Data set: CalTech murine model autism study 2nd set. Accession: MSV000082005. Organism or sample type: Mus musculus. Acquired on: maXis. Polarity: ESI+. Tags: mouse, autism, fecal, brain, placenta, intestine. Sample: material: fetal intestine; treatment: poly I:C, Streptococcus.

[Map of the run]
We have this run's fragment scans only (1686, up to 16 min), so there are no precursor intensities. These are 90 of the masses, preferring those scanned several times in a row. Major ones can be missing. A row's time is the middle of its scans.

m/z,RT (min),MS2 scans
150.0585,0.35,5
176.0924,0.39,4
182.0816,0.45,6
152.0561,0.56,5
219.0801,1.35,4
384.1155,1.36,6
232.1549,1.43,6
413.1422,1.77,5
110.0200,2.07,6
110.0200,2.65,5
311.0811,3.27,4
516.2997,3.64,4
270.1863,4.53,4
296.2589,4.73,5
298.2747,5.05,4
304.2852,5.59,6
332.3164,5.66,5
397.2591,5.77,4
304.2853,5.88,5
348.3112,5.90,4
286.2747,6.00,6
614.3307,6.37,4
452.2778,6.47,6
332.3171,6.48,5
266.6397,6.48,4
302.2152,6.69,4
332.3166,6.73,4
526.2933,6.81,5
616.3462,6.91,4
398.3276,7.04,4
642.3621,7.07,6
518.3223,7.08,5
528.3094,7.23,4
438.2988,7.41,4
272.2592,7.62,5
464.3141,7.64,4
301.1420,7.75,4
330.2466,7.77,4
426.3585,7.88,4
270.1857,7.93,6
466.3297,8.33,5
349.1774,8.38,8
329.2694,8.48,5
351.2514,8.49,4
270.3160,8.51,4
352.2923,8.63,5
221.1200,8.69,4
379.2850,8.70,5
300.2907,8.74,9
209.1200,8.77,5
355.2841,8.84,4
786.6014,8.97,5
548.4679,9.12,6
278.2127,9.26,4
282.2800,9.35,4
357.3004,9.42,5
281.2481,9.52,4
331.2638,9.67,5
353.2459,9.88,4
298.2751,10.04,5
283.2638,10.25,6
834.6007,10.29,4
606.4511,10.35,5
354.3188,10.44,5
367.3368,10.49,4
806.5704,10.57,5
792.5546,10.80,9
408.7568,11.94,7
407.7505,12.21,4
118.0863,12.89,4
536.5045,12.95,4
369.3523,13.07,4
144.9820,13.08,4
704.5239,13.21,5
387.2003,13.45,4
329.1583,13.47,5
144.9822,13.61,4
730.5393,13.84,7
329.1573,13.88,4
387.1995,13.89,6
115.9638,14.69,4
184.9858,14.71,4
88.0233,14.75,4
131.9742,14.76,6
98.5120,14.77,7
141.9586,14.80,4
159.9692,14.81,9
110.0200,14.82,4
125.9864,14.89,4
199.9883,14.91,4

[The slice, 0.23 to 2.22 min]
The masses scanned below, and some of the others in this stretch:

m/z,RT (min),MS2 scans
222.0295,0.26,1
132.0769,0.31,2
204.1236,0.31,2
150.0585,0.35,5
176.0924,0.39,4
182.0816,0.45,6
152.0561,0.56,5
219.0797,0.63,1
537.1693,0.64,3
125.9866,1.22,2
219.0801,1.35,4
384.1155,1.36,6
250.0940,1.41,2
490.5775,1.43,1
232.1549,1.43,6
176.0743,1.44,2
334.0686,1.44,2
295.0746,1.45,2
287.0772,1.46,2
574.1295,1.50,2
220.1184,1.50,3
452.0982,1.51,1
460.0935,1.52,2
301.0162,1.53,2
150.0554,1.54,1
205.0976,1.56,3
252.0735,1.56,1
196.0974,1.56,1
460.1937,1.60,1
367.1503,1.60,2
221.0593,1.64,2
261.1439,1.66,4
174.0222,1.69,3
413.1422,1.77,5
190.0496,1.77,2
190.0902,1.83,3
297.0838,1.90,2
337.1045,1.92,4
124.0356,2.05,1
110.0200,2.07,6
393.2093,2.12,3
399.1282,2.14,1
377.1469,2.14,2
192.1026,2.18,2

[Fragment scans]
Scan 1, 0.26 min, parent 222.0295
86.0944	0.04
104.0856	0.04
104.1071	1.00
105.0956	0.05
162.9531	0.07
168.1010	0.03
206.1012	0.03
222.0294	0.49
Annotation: [M+K]+ of C5H14NO4P, probably Phosphocholine, C[N+](C)(C)CCOP(=O)([O-])O. A better scan would help confirm this. (p = 0.76).
Annotated peaks:
  104.1071 = C5H14NO+ choline
  222.0294 = precursor
Possible structures for C5H14NO4P [M+K]+ (probability):
  Phosphocholine, C[N+](C)(C)CCOP(=O)([O-])O (76%)
  none of these (24%)

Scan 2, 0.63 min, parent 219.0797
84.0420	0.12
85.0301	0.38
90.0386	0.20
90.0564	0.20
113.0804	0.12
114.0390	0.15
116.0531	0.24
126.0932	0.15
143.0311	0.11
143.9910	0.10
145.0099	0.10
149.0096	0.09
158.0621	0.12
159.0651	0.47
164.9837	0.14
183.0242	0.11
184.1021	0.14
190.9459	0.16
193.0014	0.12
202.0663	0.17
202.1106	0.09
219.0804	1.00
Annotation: Best ion formula, uncertain: C8H15N2O3S+. This spectrum alone may not be enough to confirm it.

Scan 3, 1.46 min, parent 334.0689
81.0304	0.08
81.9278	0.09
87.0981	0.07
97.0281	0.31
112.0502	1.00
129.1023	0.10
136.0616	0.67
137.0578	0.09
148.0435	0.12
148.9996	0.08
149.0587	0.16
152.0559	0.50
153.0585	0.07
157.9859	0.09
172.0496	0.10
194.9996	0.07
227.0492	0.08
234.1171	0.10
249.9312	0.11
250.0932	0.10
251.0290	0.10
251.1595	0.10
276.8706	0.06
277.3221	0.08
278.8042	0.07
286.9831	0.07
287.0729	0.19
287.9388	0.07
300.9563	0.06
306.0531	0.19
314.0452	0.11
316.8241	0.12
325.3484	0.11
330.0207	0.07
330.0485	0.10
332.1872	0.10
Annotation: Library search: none. No formula scored well. Low-mass fragments fit 136.0616 C5H6N5+, 129.1023 C6H13N2O+, 112.0502 C4H6N3O+, 97.0281 C5H5O2+. Commonly read as 136.0616 (protonated adenine), though other structures fit.

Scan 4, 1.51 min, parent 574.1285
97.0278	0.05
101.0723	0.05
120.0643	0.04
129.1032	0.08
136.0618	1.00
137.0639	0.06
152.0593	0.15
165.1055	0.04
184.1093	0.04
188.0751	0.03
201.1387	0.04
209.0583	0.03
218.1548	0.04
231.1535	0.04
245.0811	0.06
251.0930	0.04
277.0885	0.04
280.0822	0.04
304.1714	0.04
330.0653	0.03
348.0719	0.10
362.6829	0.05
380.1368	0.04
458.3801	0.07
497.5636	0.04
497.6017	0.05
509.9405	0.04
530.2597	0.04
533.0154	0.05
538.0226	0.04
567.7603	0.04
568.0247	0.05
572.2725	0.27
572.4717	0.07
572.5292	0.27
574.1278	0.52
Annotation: Ion C19H25N7O12P+, likely [M+H]+ of C19H24N7O12P; structure open. A better scan would help confirm this. (p = 0.93).
Annotated peaks:
  97.0278 = C5H5O2+
  129.1032 = C6H13N2O+
  136.0618 = C5H6N5+
  245.0811 = C14H13O4+
  574.1278 = precursor
Possible structures for C19H24N7O12P [M+H]+ (probability):
  Nc1ncnc2c1ncn2C1OC(CO)C(OP(=O)(O)OCC2OC(n3ccc(=O)[nH]c3=O)C(O)C2O)C1O (22%)
  Uridylyladenosine, Nc1ncnc2c1ncn2C1OC(COP(=O)(O)OC2C(CO)OC(n3ccc(=O)[nH]c3=O)C2O)C(O)C1O (15%)
  none of these (63%)

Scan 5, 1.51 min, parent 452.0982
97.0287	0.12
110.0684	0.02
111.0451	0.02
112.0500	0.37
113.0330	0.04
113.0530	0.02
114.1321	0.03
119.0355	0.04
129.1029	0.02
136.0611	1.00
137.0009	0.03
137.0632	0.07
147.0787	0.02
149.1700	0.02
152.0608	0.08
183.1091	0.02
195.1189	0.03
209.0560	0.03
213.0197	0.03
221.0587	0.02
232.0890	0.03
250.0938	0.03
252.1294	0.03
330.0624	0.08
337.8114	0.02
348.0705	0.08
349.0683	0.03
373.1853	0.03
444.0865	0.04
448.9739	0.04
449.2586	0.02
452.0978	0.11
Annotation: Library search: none. No formula scored well. Low-mass fragments fit 112.0500 C4H6N3O+, 97.0287 C5H5O2+.

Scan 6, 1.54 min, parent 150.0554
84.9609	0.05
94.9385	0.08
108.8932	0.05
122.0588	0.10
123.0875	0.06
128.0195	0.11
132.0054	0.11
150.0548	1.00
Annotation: Best ion formula, uncertain: C8H8NO2+. May be an in-source fragment.

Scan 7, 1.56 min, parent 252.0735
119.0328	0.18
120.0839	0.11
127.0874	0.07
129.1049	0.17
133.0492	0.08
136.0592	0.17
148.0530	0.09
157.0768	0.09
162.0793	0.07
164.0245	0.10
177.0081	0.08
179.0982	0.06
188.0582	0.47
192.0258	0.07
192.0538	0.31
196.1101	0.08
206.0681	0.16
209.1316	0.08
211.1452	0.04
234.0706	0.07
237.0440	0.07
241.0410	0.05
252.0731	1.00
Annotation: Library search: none. No formula scored well. Mass differences fit CH2O2 to 206.0681, CH2O2 + H2O to 188.0582.

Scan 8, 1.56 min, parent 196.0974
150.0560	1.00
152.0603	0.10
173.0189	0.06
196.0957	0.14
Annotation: Best ion formula, uncertain: C10H14NO3+. A better scan would help confirm this.

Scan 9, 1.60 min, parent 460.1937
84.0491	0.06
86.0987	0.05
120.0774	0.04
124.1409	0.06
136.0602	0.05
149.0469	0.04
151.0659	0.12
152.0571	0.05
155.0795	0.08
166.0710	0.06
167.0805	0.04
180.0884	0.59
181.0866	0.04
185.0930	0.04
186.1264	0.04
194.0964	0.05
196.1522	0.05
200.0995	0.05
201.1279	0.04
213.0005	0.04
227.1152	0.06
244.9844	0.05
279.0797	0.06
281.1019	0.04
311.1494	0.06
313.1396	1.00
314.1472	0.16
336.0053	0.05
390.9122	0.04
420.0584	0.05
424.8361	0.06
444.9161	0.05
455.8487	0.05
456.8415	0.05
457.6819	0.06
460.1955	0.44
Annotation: [M+H]+ of C20H25N7O6; best candidate, uncertain: 5-methyltetrahydrofolic acid, CN1c2c(nc(N)[nH]c2=O)NCC1CNc1ccc(C(=O)NC(CCC(=O)O)C(=O)O)cc1. (p = 0.58). Class: Carboxylic acids and derivatives.
Annotated peaks:
  120.0774 = C3H10N3O2+
  136.0602 = C4H10NO4+
  152.0571 = C5H6N5O+
  166.0710 = C5H12NO5+
  180.0884 = C7H10N5O+
  181.0866 = C10H13O3+
  194.0964 = C14H12N+
  201.1279 = C14H17O+
  281.1019 = C14H17O6+
  314.1472 = C14H22N2O6+•
  460.1955 = precursor
Possible structures for C20H25N7O6 [M+H]+ (probability):
  5-methyltetrahydrofolic acid, CN1c2c(nc(N)[nH]c2=O)NCC1CNc1ccc(C(=O)NC(CCC(=O)O)C(=O)O)cc1 (58%)
  Nc1nc2c(c(=O)[nH]1)NC(CCNc1ccc(C(=O)NC(CCC(=O)O)C(=O)O)cc1)CN2 (11%)
  none of these (31%)

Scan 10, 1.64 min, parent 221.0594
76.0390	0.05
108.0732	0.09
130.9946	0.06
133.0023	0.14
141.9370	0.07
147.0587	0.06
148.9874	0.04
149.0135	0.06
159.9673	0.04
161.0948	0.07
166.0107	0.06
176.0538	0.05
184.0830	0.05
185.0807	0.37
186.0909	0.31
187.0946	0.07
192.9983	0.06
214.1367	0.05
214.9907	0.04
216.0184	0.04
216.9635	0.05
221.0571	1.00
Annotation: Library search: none. No formula scored well. Mass differences fit C2H2O3 to 147.0587. Low-mass fragments fit 76.0390 C2H6NO2+.

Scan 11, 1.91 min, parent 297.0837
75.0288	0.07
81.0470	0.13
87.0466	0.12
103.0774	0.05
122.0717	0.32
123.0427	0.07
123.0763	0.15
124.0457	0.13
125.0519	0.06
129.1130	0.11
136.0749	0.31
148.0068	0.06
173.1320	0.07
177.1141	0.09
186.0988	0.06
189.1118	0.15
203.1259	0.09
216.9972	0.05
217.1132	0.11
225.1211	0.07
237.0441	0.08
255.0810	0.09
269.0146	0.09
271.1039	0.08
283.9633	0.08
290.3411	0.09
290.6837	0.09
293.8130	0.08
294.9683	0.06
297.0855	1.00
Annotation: [M+H]+ of C12H16N4OS2, probably Cc1ncc(Cn2c(C)c(CCO)sc2=S)c(N)n1.

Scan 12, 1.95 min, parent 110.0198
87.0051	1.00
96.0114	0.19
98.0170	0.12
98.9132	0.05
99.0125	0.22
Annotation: Reads as inorganic or metal-containing ion. A better scan would help confirm this. (p = 0.90)

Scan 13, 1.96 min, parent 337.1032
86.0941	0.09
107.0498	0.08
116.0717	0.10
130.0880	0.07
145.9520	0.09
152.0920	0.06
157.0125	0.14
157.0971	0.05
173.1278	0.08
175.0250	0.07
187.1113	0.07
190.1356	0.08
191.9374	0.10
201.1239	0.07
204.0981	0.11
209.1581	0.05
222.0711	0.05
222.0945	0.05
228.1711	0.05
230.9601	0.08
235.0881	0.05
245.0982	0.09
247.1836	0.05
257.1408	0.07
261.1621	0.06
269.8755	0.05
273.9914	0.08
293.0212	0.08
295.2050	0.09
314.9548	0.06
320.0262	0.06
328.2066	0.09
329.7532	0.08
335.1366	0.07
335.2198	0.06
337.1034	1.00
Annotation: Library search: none. No formula scored well. Low-mass fragments fit 157.0971 C7H13N2O2+, 152.0920 C5H14NO4+.

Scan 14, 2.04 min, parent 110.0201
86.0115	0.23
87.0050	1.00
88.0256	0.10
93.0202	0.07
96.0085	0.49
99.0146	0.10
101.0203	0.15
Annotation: Reads as inorganic or metal-containing ion. A better scan would help confirm this. (p = 0.90)

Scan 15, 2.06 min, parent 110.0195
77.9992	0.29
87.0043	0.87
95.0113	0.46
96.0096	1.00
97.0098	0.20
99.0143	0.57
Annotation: Reads as inorganic or metal-containing ion. (p = 0.81)

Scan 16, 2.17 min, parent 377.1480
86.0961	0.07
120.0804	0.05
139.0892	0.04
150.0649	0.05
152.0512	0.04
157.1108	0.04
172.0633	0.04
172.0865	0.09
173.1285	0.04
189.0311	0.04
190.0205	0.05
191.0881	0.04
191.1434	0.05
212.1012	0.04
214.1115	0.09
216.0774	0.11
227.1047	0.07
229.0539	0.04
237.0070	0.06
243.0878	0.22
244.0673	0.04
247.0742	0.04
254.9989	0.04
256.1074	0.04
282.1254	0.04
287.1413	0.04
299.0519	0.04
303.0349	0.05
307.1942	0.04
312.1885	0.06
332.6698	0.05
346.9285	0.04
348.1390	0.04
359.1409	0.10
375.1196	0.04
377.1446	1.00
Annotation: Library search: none. No formula scored well. Low-mass fragments fit 173.1285 C8H17N2O2+, 172.0865 C10H10N3+, 120.0804 C8H10N+, 86.0961 C5H12N+. Commonly read as 120.0804 (phenylalanine immonium), 86.0961 (leucine or isoleucine immonium), though other structures fit.

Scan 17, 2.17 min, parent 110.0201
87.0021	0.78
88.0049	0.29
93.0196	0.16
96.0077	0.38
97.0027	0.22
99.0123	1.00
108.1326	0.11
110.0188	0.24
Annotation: Reads as inorganic or metal-containing ion. A better scan would help confirm this. (p = 0.90)

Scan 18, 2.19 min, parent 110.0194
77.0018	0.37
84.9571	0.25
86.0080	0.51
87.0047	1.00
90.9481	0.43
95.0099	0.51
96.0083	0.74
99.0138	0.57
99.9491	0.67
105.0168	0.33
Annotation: Reads as inorganic or metal-containing ion. A better scan would help confirm this. (p = 0.80)

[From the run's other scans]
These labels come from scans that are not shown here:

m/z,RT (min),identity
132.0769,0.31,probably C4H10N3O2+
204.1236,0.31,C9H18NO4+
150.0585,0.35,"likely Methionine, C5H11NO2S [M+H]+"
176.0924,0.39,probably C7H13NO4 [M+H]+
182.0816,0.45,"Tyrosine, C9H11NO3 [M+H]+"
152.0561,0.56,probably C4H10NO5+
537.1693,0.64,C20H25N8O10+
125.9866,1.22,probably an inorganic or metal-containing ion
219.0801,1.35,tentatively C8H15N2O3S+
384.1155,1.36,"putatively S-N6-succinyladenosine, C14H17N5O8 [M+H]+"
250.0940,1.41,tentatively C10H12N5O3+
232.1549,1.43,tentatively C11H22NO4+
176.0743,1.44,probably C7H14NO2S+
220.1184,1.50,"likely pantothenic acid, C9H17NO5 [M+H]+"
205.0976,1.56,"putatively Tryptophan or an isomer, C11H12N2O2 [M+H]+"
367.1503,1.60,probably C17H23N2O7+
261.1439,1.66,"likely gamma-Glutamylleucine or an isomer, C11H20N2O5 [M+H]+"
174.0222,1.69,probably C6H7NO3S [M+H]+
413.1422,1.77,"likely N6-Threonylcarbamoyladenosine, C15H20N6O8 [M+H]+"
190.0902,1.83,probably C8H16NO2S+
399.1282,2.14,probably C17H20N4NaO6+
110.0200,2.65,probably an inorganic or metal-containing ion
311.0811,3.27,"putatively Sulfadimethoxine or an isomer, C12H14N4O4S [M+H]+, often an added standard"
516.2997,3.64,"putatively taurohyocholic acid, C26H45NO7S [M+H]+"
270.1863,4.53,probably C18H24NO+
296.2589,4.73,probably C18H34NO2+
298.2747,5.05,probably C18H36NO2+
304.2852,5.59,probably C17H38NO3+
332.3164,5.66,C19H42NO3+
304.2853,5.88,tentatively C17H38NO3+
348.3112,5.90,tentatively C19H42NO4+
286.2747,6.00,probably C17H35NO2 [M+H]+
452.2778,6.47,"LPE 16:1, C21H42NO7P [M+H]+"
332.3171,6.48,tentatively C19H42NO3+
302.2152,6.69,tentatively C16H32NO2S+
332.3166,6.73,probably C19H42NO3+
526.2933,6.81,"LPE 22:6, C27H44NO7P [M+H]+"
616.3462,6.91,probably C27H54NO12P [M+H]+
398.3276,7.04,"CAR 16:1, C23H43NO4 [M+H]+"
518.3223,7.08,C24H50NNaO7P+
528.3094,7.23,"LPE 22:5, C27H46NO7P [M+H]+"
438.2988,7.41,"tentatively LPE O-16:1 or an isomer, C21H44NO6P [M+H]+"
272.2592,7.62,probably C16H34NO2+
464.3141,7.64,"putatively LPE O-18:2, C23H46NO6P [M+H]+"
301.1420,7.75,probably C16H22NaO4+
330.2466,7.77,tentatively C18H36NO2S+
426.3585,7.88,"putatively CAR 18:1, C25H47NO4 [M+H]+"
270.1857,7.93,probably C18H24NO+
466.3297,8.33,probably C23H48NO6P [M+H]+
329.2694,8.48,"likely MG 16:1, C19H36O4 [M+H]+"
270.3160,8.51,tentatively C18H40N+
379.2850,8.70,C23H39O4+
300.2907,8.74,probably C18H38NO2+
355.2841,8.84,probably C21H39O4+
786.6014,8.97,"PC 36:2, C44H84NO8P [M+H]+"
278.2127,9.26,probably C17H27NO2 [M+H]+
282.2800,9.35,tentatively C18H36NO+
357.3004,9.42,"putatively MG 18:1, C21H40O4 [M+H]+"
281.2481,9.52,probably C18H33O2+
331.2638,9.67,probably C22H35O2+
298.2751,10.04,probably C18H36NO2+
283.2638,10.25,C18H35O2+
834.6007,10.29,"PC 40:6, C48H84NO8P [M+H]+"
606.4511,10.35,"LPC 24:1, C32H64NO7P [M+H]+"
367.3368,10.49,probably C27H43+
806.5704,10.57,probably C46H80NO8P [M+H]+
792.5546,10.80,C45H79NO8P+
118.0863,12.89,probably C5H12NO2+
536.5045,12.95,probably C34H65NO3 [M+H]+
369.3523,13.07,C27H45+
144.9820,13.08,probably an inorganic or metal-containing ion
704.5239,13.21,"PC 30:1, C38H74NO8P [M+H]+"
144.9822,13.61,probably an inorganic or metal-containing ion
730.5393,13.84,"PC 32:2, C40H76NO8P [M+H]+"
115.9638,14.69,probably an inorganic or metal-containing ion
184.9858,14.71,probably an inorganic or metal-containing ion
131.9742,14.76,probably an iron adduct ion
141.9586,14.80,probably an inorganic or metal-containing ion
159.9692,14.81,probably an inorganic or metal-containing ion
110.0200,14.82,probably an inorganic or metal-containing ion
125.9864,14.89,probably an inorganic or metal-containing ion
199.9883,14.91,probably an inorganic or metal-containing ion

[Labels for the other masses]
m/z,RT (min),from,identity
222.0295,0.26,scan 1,"likely Phosphocholine, C5H14NO4P [M+K]+"
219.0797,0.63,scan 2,tentatively C8H15N2O3S+
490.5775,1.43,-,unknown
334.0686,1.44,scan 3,unknown
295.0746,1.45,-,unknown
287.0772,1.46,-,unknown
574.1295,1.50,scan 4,probably C19H24N7O12P [M+H]+
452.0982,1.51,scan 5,unknown
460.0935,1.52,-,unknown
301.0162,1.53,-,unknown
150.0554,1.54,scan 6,tentatively C8H8NO2+
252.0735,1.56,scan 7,unknown
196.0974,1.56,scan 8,tentatively C10H14NO3+
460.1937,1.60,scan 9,"tentatively 5-methyltetrahydrofolic acid, C20H25N7O6 [M+H]+"
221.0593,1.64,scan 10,unknown
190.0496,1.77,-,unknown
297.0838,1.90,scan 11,"likely Cc1ncc(Cn2c(C)c(CCO)sc2=S)c(N)n1, C12H16N4OS2 [M+H]+"
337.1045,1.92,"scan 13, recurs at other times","unknown (perhaps background, or a peak's tail)"
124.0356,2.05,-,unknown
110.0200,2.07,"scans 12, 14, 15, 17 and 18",probably an inorganic or metal-containing ion
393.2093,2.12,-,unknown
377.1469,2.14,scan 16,unknown
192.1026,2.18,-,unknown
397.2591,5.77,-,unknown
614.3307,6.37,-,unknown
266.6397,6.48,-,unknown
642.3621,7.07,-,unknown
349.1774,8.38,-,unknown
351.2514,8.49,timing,probably [M+Na]+ of the molecule that gives 329.2694 (likely MG 16:1)
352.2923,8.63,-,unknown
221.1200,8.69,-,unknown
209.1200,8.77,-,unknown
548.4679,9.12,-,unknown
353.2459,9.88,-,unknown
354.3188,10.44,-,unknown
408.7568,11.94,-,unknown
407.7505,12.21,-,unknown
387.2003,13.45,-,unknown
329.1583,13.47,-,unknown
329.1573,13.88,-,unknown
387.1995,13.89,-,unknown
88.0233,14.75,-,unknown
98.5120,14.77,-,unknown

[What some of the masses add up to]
- At 8.48 min, 2 masses probably come from one molecule, likely MG 16:1 (C19H36O4): 329.2694 [M+H]+ and 351.2514 [M+Na]+.